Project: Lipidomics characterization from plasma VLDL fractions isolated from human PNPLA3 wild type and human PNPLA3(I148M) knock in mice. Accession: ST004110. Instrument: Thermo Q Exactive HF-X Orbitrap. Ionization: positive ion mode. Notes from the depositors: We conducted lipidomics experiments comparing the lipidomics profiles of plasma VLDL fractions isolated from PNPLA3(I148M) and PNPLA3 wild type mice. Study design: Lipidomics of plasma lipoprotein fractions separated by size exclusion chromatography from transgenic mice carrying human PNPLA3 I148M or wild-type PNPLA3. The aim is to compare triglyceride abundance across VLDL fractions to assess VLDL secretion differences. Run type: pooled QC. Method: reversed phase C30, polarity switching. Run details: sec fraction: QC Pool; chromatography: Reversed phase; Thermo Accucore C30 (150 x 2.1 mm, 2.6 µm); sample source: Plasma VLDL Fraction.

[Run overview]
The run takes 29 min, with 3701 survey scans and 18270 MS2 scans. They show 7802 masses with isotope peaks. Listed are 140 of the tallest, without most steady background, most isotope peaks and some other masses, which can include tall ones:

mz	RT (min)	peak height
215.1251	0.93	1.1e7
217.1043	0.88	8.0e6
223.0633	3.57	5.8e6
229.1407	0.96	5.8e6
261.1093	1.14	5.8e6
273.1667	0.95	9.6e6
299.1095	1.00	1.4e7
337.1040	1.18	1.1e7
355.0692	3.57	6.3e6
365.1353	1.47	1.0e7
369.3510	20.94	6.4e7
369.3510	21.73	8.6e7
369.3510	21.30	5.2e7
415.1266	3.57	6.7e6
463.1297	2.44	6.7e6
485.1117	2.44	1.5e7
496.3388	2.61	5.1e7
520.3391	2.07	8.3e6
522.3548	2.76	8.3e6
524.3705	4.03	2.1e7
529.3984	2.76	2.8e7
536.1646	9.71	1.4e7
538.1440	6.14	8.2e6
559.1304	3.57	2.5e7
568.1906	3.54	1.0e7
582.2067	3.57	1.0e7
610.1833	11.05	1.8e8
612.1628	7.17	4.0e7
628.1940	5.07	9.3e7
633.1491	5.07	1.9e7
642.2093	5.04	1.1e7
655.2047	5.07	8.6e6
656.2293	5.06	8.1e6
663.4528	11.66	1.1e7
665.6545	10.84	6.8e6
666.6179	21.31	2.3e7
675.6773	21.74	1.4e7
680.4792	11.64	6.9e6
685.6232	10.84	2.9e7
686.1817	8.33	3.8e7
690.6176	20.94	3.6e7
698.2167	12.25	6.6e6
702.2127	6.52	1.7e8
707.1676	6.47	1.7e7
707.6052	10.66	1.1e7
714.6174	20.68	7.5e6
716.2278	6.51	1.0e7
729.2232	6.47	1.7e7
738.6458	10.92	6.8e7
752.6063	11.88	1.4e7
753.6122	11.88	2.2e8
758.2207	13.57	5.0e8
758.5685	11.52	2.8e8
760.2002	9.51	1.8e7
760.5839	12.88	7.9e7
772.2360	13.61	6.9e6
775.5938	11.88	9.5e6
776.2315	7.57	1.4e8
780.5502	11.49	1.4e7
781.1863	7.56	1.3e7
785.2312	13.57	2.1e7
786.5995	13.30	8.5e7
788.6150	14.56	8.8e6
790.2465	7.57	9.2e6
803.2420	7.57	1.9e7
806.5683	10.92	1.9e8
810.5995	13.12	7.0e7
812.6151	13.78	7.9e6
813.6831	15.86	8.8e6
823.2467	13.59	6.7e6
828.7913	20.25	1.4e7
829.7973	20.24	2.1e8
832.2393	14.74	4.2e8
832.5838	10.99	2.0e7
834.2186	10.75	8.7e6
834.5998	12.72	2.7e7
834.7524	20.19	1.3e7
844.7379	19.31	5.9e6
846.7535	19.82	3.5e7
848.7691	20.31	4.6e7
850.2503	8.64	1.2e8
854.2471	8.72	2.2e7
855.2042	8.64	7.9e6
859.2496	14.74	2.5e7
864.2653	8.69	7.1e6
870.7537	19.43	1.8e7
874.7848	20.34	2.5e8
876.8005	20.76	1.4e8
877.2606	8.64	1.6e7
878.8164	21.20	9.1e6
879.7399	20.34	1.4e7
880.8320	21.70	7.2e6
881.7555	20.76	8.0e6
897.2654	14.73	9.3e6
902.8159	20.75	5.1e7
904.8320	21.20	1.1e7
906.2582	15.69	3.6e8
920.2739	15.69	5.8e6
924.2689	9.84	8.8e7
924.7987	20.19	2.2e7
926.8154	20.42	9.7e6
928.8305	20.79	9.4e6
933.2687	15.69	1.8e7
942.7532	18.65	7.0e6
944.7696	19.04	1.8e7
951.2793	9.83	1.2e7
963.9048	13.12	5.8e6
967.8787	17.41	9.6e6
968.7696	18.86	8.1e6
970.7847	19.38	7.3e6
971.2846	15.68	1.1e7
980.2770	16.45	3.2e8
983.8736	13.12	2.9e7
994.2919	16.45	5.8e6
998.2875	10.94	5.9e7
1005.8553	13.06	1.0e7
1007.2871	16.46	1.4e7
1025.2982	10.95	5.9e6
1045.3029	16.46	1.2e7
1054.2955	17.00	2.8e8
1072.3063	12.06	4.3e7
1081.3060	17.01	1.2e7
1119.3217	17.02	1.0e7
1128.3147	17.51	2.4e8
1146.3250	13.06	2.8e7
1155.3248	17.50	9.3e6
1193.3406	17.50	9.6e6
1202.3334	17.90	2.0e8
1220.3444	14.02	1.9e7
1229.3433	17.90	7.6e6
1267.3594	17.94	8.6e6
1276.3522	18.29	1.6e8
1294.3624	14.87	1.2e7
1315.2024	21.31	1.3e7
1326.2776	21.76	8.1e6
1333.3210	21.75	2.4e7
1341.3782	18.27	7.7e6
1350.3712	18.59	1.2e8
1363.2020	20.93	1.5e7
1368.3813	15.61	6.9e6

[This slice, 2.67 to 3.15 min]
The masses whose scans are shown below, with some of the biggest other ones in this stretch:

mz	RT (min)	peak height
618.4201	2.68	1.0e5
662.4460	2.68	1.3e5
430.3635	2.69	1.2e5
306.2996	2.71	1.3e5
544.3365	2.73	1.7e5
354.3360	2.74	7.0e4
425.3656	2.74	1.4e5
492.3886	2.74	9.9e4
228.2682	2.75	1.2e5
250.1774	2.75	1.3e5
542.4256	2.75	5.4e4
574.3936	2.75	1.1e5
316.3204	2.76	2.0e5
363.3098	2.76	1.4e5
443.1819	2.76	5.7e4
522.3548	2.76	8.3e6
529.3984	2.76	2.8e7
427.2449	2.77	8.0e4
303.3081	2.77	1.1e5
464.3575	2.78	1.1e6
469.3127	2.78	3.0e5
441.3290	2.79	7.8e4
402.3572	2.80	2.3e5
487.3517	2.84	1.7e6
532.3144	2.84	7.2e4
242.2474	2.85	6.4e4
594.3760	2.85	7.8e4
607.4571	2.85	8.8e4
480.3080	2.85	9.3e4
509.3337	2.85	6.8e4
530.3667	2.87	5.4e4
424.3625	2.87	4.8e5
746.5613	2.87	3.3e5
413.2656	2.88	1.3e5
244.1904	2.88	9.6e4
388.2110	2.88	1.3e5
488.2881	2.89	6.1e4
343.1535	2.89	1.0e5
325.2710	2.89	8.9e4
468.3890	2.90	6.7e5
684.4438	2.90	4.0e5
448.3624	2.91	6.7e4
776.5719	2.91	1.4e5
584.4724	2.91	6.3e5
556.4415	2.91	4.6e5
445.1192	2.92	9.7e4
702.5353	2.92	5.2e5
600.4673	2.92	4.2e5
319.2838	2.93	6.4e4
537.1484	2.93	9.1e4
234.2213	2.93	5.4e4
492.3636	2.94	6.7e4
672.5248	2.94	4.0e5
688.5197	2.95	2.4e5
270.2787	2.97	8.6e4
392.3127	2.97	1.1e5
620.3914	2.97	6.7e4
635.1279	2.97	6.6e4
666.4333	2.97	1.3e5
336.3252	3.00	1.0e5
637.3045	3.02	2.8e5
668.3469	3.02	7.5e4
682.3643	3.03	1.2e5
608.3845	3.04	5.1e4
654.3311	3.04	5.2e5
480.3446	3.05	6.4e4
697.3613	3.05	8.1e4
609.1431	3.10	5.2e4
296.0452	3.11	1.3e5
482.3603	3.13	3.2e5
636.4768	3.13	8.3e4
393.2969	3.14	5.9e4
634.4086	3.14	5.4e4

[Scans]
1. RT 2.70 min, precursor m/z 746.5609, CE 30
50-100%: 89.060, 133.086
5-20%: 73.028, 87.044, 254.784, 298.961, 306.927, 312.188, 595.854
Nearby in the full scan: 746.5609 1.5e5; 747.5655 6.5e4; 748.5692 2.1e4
Tentatively CCCCCCCCCCCCCOCCOCCOCCOCCOCCOCCOCCOCCOCCOCCOCCOCCO or a related isomer (C37H76O13, [M+NH4]+). (p = 0.51). Likely class: Organooxygen compounds.
Peak formulas, by exact mass: 73.028: C3H5O2+; 87.044: C4H7O2+; 89.060: C4H9O2+; 133.086: C6H13O3+; 312.188: C24H24+•
Structure candidates for C37H76O13 [M+NH4]+, most likely first: CCCCCCCCCCCCCOCCOCCOCCOCCOCCOCCOCCOCCOCCOCCOCCOCCO, p=39%; CC(C)CCCCCCCCCCOCCOCCOCCOCCOCCOCCOCCOCCOCCOCCOCCOCCO, p=4%; other, p=57%

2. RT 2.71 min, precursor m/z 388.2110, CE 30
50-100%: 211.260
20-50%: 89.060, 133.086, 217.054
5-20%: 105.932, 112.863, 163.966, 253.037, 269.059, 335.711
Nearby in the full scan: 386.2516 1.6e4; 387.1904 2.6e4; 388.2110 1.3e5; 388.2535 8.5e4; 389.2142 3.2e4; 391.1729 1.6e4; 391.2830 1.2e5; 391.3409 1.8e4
Ion formula probably C22H30NO5+. Much of the strong signal is not assigned to this ion.

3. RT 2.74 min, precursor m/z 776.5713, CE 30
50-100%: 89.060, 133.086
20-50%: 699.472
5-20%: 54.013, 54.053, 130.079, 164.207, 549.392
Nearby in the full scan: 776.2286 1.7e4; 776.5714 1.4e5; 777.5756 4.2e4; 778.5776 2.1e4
Low-mass fragments fit 133.086 C6H13O3+, 89.060 C4H9O2+. Often a marker: 133.086 (polyethylene glycol unit), 89.060 (polyethylene glycol unit); isomers are possible.

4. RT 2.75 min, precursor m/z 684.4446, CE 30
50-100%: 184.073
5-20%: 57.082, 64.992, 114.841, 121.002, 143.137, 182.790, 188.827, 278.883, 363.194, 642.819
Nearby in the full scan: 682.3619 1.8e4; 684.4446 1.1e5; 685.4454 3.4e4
Ranked ion formulas (unconfirmed): C33H67NO11P+ 0.16.

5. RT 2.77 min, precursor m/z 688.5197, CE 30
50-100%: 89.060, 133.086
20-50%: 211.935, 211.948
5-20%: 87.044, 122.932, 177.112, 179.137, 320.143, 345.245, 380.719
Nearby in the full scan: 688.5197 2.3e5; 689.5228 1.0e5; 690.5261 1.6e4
Tentatively CCCCCCCCCCCCOCCOCCOCCOCCOCCOCCOCCOCCOCCOCCOCCO or a related isomer (C34H70O12, [M+NH4]+). (p = 0.51).
Peak formulas, by exact mass: 87.044: C4H7O2+; 89.060: C4H9O2+; 133.086: C6H13O3+; 177.112: C8H17O4+
Structure candidates for C34H70O12 [M+NH4]+, most likely first: CCCCCCCCCCCCOCCOCCOCCOCCOCCOCCOCCOCCOCCOCCOCCO, p=38%; other, p=62%

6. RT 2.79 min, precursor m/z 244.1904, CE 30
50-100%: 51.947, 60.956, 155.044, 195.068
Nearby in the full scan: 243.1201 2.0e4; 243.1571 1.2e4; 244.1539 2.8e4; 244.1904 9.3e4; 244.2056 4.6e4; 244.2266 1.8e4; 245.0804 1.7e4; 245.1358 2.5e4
Ion formula probably C13H26NO3+. A better scan would help confirm this. The spectrum may be mixed.

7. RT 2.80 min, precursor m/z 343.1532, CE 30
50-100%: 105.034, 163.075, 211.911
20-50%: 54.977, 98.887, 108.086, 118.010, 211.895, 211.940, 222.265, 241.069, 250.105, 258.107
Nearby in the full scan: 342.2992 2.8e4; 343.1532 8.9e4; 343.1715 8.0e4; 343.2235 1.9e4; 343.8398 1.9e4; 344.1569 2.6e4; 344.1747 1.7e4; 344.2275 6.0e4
Ion formula probably C20H23O5+. Much of the strong signal is not assigned to this ion. The spectrum may be mixed.

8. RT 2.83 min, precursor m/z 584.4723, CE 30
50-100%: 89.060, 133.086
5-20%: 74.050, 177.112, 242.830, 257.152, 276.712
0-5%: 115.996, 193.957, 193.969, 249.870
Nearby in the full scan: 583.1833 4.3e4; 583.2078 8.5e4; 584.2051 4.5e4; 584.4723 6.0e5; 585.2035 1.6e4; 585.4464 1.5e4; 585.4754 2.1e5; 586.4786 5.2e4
Tentatively CCCCCCCCCCCCCCOCCOCCOCCOCCOCCOCCOCCOCCO or a related isomer (C30H62O9, [M+NH4]+). (p = 0.52).
Peak formulas, by exact mass: 89.060: C4H9O2+; 133.086: C6H13O3+; 177.112: C8H17O4+
Structure candidates for C30H62O9 [M+NH4]+, most likely first: CCCCCCCCCCCCCCOCCOCCOCCOCCOCCOCCOCCOCCO, p=35%; other, p=65%

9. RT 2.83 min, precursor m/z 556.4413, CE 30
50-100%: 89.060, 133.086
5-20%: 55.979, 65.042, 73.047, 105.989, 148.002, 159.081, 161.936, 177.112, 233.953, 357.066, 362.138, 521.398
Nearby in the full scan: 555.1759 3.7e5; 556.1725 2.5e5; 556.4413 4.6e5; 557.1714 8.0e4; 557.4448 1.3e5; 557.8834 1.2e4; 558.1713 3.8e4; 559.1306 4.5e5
Tentatively Octaethylene glycol monododecyl ether, CCCCCCCCCCCCOCCOCCOCCOCCOCCOCCOCCOCCO or a related isomer (C28H58O9, [M+NH4]+). (p = 0.52).
Peak formulas, by exact mass: 89.060: C4H9O2+; 133.086: C6H13O3+; 159.081: C11H11O+; 177.112: C8H17O4+
Structure candidates for C28H58O9 [M+NH4]+, most likely first: Octaethylene glycol monododecyl ether, CCCCCCCCCCCCOCCOCCOCCOCCOCCOCCOCCOCCO, p=43%; other, p=57%

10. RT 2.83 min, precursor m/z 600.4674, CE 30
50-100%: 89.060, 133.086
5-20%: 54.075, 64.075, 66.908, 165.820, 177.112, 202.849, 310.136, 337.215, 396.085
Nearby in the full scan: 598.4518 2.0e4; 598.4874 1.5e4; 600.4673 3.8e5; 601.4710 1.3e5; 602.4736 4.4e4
[M+NH4]+ of C30H62O10: Polidocanol, CCCCCCCCCCCCOCCOCCOCCOCCOCCOCCOCCOCCOCCO, or an isomer much like it. (p = 0.95). Likely class: Organooxygen compounds.
Peak formulas, by exact mass: 89.060: C4H9O2+; 133.086: C6H13O3+; 177.112: C8H17O4+
Structure candidates for C30H62O10 [M+NH4]+, most likely first: Polidocanol, CCCCCCCCCCCCOCCOCCOCCOCCOCCOCCOCCOCCOCCO, p=42%; other, p=58%

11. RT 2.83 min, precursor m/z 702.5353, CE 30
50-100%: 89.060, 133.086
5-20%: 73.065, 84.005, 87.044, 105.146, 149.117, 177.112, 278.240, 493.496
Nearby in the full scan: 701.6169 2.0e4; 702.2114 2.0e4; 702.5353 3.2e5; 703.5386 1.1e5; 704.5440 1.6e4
Ion formula probably C35H76NO12+. (p = 0.58).
Peak formulas, by exact mass: 73.065: C4H9O+; 87.044: C4H7O2+; 89.060: C4H9O2+; 133.086: C6H13O3+; 149.117: C7H17O3+; 177.112: C8H17O4+
Structure candidates for C35H72O12 [M+NH4]+, most likely first: CCCCCCCCCCCCCOCCOCCOCCOCCOCCOCCOCCOCCOCCOCCOCCO, p=23%; other, p=77%

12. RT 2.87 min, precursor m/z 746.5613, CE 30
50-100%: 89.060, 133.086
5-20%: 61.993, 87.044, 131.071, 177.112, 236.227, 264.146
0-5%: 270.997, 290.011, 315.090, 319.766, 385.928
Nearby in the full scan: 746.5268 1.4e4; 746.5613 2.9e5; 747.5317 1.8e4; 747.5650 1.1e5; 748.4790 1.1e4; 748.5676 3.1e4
Tentatively CCCCCCCCCCCCCOCCOCCOCCOCCOCCOCCOCCOCCOCCOCCOCCOCCO or a related isomer (C37H76O13, [M+NH4]+). (p = 0.52).
Peak formulas, by exact mass: 87.044: C4H7O2+; 89.060: C4H9O2+; 131.071: C6H11O3+; 133.086: C6H13O3+; 177.112: C8H17O4+
Structure candidates for C37H76O13 [M+NH4]+, most likely first: CCCCCCCCCCCCCOCCOCCOCCOCCOCCOCCOCCOCCOCCOCCOCCOCCO, p=40%; CC(C)CCCCCCCCCCOCCOCCOCCOCCOCCOCCOCCOCCOCCOCCOCCOCCO, p=4%; other, p=56%

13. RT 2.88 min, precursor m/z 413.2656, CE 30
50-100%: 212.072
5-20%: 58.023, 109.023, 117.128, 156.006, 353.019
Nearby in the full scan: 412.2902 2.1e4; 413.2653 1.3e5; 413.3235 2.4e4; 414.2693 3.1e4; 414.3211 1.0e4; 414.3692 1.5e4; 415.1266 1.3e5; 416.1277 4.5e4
Composition C24H38NaO4+; not identified further. Another ion of the same compound would help confirm this. Much of the strong signal is not assigned to this ion.

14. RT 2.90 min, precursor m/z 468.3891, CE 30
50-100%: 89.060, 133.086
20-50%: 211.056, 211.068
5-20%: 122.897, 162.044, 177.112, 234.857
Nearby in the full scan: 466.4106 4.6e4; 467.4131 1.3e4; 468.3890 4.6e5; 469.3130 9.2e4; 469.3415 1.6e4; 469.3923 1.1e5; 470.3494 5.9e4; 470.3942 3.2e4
Tentatively Hexaethylene glycol monododecyl ether, CCCCCCCCCCCCOCCOCCOCCOCCOCCOCCO or a related isomer (C24H50O7, [M+NH4]+). (p = 0.51).
Structure candidates for C24H50O7 [M+NH4]+, most likely first: Hexaethylene glycol monododecyl ether, CCCCCCCCCCCCOCCOCCOCCOCCOCCOCCO, p=27%; other, p=73%

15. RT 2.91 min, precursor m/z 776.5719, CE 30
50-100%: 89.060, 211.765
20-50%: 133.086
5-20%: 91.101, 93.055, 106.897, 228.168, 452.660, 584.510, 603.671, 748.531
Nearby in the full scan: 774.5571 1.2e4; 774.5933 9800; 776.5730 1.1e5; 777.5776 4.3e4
Low-mass fragments fit 133.086 C6H13O3+, 89.060 C4H9O2+. Often a marker: 133.086 (polyethylene glycol unit), 89.060 (polyethylene glycol unit); isomers are possible.

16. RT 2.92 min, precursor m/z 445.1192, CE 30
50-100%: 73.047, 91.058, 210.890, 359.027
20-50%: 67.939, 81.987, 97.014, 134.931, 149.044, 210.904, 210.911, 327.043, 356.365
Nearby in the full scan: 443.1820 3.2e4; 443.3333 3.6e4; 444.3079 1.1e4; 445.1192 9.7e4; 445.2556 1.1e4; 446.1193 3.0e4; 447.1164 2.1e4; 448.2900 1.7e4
Likely siloxane background ion. (p = 0.67)

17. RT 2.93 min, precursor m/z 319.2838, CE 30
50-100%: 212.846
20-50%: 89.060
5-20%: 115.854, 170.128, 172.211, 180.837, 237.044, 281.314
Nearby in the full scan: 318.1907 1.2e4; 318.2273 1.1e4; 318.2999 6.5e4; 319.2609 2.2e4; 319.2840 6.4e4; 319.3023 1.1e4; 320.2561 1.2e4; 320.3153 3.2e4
Ion formula probably C18H39O4+. Another ion of the same compound would help confirm this. Much of the strong signal is not assigned to this ion.

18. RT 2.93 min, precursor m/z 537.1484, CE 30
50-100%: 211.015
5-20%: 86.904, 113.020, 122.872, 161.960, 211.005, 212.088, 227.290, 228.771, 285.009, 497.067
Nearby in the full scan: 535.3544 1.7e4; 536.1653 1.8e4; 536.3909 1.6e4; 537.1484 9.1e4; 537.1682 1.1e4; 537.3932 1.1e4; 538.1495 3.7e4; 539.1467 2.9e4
Likely siloxane background ion. A better scan would help confirm this. (p = 0.93)

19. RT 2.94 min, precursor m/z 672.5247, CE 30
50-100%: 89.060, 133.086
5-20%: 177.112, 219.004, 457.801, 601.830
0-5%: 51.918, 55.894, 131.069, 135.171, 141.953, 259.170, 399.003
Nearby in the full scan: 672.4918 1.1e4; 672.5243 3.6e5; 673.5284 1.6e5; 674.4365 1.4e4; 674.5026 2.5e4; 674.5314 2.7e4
Likely formula C34H70O11 ([M+NH4]+, ion C34H74NO11+). (p = 0.88).
Peak formulas, by exact mass: 89.060: C4H9O2+; 133.086: C6H13O3+; 177.112: C8H17O4+; 259.170: C17H23O2+
Structure candidates for C34H70O11 [M+NH4]+, most likely first: CCCCCCCCCCCCCCOCCOCCOCCOCCOCCOCCOCCOCCOCCOCCO, p=28%; CCCCCCCCCCCCC(C)OCCOCCOCCOCCOCCOCCOCCOCCOCCOCCO (in silico), p=5%; other, p=67%

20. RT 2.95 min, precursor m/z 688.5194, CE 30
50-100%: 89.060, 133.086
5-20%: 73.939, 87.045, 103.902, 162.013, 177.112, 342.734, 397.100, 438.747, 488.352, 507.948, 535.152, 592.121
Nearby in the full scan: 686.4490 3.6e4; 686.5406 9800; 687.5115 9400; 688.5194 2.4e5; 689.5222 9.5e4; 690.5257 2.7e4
Likely formula C34H70O12 ([M+NH4]+, ion C34H74NO12+). A better scan would help confirm this. (p = 0.80).
Peak formulas, by exact mass: 87.045: C4H7O2+; 89.060: C4H9O2+; 133.086: C6H13O3+; 177.112: C8H17O4+
Structure candidates for C34H70O12 [M+NH4]+, most likely first: CCCCCCCCCCCCOCCOCCOCCOCCOCCOCCOCCOCCOCCOCCOCCO, p=33%; CCCCCCCOCCOCCOCCOCCOCCOCCOCCOCCOCCOCCOCCOCCCCC, p=6%; CCCCCCOCCOCCOCCOCCOCCOCCOCCOCCOCCOCCOCCOCCCCCC, p=6%; CCCCCCCCCOCCOCCOCCOCCOCCOCCOCCOCCOCCOCCOCCOCCC, p=4%; CCCCCCCCOCCOCCOCCOCCOCCOCCOCCOCCOCCOCCOCCOCCCC, p=3%; other, p=48%

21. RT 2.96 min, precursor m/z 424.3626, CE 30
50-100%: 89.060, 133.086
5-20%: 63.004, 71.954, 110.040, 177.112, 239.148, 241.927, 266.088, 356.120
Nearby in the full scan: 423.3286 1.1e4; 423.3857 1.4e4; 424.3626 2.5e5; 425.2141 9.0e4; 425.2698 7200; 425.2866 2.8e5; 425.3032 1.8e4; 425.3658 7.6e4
Tentatively Laureth-5, CCCCCCCCCCCCOCCOCCOCCOCCOCCO or a related isomer (C22H46O6, [M+NH4]+). A better scan would help confirm this. (p = 0.64)

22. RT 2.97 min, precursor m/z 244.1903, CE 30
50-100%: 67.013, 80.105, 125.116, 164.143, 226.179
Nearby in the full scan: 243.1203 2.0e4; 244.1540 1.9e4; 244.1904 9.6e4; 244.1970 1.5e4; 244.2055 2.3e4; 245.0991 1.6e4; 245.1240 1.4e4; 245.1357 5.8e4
Ion formula probably C13H26NO3+.

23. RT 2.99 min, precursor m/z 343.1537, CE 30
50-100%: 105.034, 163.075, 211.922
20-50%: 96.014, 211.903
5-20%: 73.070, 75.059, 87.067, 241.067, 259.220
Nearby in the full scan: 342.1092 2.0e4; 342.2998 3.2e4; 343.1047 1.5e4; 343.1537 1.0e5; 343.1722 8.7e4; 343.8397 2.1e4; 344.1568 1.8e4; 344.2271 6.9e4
[M+H]+ of C20H22O5; best candidate, uncertain: Di(propylene glycol) dibenzoate, CC(COCC(C)OC(=O)c1ccccc1)OC(=O)c1ccccc1. Much of the strong signal is not assigned to this ion. The spectrum may be mixed.

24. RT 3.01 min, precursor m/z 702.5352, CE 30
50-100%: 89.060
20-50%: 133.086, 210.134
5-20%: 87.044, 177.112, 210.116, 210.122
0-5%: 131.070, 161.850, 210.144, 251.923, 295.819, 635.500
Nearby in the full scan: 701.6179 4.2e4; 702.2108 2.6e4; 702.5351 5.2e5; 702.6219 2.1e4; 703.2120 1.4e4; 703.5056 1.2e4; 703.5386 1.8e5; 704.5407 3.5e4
Ion formula probably C35H76NO12+. (p = 0.81).
Peak formulas, by exact mass: 87.044: C4H7O2+; 89.060: C4H9O2+; 133.086: C6H13O3+; 177.112: C8H17O4+; 210.134: C8H20NO5+

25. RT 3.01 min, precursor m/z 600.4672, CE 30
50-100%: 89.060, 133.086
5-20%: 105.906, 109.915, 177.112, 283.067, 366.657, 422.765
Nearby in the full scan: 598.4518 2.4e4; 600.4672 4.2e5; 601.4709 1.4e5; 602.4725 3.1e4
[M+NH4]+ of C30H62O10: Polidocanol, CCCCCCCCCCCCOCCOCCOCCOCCOCCOCCOCCOCCOCCO, or an isomer much like it. (p = 0.96).
Peak formulas, by exact mass: 89.060: C4H9O2+; 133.086: C6H13O3+; 177.112: C8H17O4+
Structure candidates for C30H62O10 [M+NH4]+, most likely first: Polidocanol, CCCCCCCCCCCCOCCOCCOCCOCCOCCOCCOCCOCCOCCO, p=43%; other, p=57%

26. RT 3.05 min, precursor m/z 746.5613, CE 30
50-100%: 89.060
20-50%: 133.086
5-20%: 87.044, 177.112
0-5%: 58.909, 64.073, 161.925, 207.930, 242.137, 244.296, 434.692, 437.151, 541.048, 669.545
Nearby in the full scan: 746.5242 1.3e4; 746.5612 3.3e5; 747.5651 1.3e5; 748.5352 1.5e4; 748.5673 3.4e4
Tentatively CCCCCCCCCCCCCOCCOCCOCCOCCOCCOCCOCCOCCOCCOCCOCCOCCO or a related isomer (C37H76O13, [M+NH4]+). (p = 0.52). Likely class: Organooxygen compounds.
Peak formulas, by exact mass: 87.044: C4H7O2+; 89.060: C4H9O2+; 133.086: C6H13O3+; 177.112: C8H17O4+
Structure candidates for C37H76O13 [M+NH4]+, most likely first: CCCCCCCCCCCCCOCCOCCOCCOCCOCCOCCOCCOCCOCCOCCOCCOCCO, p=40%; CC(C)CCCCCCCCCCOCCOCCOCCOCCOCCOCCOCCOCCOCCOCCOCCOCCO, p=4%; other, p=56%

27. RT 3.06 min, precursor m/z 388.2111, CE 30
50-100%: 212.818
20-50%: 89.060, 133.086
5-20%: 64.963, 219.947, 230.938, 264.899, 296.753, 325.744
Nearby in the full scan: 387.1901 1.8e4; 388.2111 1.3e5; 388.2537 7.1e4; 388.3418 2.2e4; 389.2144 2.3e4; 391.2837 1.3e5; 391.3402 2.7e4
Ion formula probably C22H30NO5+. Much of the strong signal is not assigned to this ion.

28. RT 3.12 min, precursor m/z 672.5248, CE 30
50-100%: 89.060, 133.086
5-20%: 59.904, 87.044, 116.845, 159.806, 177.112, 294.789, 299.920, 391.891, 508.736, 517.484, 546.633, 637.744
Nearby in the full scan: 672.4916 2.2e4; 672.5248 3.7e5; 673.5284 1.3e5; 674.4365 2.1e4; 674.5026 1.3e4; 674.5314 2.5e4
Likely formula C34H70O11 ([M+NH4]+, ion C34H74NO11+). A better scan would help confirm this. (p = 0.86).
Peak formulas, by exact mass: 87.044: C4H7O2+; 89.060: C4H9O2+; 133.086: C6H13O3+; 177.112: C8H17O4+; 517.484: C31H65O5+ loss of C3H9NO6
Structure candidates for C34H70O11 [M+NH4]+, most likely first: CCCCCCCCCCCCCCOCCOCCOCCOCCOCCOCCOCCOCCOCCOCCO, p=25%; CCCCCCCCCCCCC(C)OCCOCCOCCOCCOCCOCCOCCOCCOCCOCCO (in silico), p=5%; other, p=70%

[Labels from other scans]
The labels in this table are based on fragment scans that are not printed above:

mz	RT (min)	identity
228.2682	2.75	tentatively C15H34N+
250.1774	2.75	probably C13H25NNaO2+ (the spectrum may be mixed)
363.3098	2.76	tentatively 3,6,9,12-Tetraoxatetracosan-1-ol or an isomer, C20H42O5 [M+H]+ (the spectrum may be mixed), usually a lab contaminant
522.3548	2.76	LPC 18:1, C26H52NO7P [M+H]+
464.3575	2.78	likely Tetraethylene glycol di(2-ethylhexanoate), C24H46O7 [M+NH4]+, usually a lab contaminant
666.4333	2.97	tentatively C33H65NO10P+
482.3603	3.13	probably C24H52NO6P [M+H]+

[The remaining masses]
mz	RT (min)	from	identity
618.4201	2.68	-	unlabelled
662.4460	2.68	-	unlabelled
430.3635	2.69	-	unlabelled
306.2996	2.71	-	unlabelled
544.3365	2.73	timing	probably [M+Na]+ of the molecule that gives 522.3548 (LPC 18:1)
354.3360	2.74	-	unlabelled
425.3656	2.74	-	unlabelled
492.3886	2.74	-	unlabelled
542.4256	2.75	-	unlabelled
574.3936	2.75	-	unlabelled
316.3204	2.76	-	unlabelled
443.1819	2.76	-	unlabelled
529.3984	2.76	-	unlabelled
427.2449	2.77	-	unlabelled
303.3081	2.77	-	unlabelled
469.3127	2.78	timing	probably [M+Na]+ of the molecule that gives 464.3575 (likely Tetraethylene glycol di(2-ethylhexanoate)), usually a lab contaminant
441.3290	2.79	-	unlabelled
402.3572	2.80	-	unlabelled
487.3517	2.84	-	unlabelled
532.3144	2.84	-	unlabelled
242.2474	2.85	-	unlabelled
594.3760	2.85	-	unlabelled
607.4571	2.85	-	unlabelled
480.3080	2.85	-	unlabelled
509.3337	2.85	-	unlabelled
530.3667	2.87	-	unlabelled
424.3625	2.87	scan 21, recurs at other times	tentatively Laureth-5 or an isomer, C22H46O6 [M+NH4]+, usually a lab contaminant (perhaps background, or a peak's tail)
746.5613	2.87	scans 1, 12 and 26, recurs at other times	tentatively CCCCCCCCCCCCCOCCOCCOCCOCCOCCOCCOCCOCCOCCOCCOCCOCCO or an isomer, C37H76O13 [M+NH4]+, usually a lab contaminant (perhaps background, or a peak's tail)
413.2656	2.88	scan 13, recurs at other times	probably C24H38NaO4+ (the spectrum may be mixed) (perhaps background, or a peak's tail)
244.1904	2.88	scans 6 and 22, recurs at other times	tentatively C13H26NO3+ (the spectrum may be mixed) (perhaps background, or a peak's tail)
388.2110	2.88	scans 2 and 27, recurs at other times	tentatively C22H30NO5+ (the spectrum may be mixed) (perhaps background, or a peak's tail)
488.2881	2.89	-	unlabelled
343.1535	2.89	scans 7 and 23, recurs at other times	tentatively Di(propylene glycol) dibenzoate, C20H22O5 [M+H]+ (the spectrum may be mixed), usually a lab contaminant (perhaps background, or a peak's tail)
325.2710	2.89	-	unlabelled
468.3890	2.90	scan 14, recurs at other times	tentatively Hexaethylene glycol monododecyl ether or an isomer, C24H50O7 [M+NH4]+, usually a lab contaminant (perhaps background, or a peak's tail)
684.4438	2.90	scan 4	unlabelled
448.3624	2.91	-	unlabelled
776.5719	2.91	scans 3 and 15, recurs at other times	unlabelled (perhaps background, or a peak's tail)
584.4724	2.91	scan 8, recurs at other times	tentatively CCCCCCCCCCCCCCOCCOCCOCCOCCOCCOCCOCCOCCO or an isomer, C30H62O9 [M+NH4]+, usually a lab contaminant (perhaps background, or a peak's tail)
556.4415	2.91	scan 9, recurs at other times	tentatively Octaethylene glycol monododecyl ether or an isomer, C28H58O9 [M+NH4]+, usually a lab contaminant (perhaps background, or a peak's tail)
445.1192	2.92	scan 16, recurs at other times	probably a siloxane background ion (perhaps background, or a peak's tail)
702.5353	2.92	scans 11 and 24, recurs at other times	tentatively C35H76NO12+ (perhaps background, or a peak's tail)
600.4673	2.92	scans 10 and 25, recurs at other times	Polidocanol or an isomer, C30H62O10 [M+NH4]+, usually a lab contaminant (perhaps background, or a peak's tail)
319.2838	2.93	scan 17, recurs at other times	tentatively C18H39O4+ (the spectrum may be mixed) (perhaps background, or a peak's tail)
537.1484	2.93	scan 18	probably a siloxane background ion
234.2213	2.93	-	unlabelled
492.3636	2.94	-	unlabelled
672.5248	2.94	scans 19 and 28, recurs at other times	probably C34H70O11 [M+NH4]+ (perhaps background, or a peak's tail)
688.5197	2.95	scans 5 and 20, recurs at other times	tentatively CCCCCCCCCCCCOCCOCCOCCOCCOCCOCCOCCOCCOCCOCCOCCO or an isomer, C34H70O12 [M+NH4]+, usually a lab contaminant (perhaps background, or a peak's tail)
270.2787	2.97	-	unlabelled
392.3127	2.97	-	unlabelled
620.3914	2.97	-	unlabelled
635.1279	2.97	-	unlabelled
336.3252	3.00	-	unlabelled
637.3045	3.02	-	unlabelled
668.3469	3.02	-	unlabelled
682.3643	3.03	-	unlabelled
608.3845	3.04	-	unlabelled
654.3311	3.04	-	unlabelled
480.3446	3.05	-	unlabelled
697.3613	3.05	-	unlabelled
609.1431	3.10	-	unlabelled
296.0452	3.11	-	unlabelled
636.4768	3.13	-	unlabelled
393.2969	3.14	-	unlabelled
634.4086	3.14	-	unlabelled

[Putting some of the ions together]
- At 2.76 min, 2 masses probably come from one molecule, LPC 18:1 (C26H52NO7P): 522.3548 [M+H]+ and 544.3365 [M+Na]+.
- At 2.78 min, 2 masses probably come from one molecule, likely Tetraethylene glycol di(2-ethylhexanoate) (C24H46O7), usually a lab contaminant: 464.3575 [M+NH4]+ and 469.3127 [M+Na]+.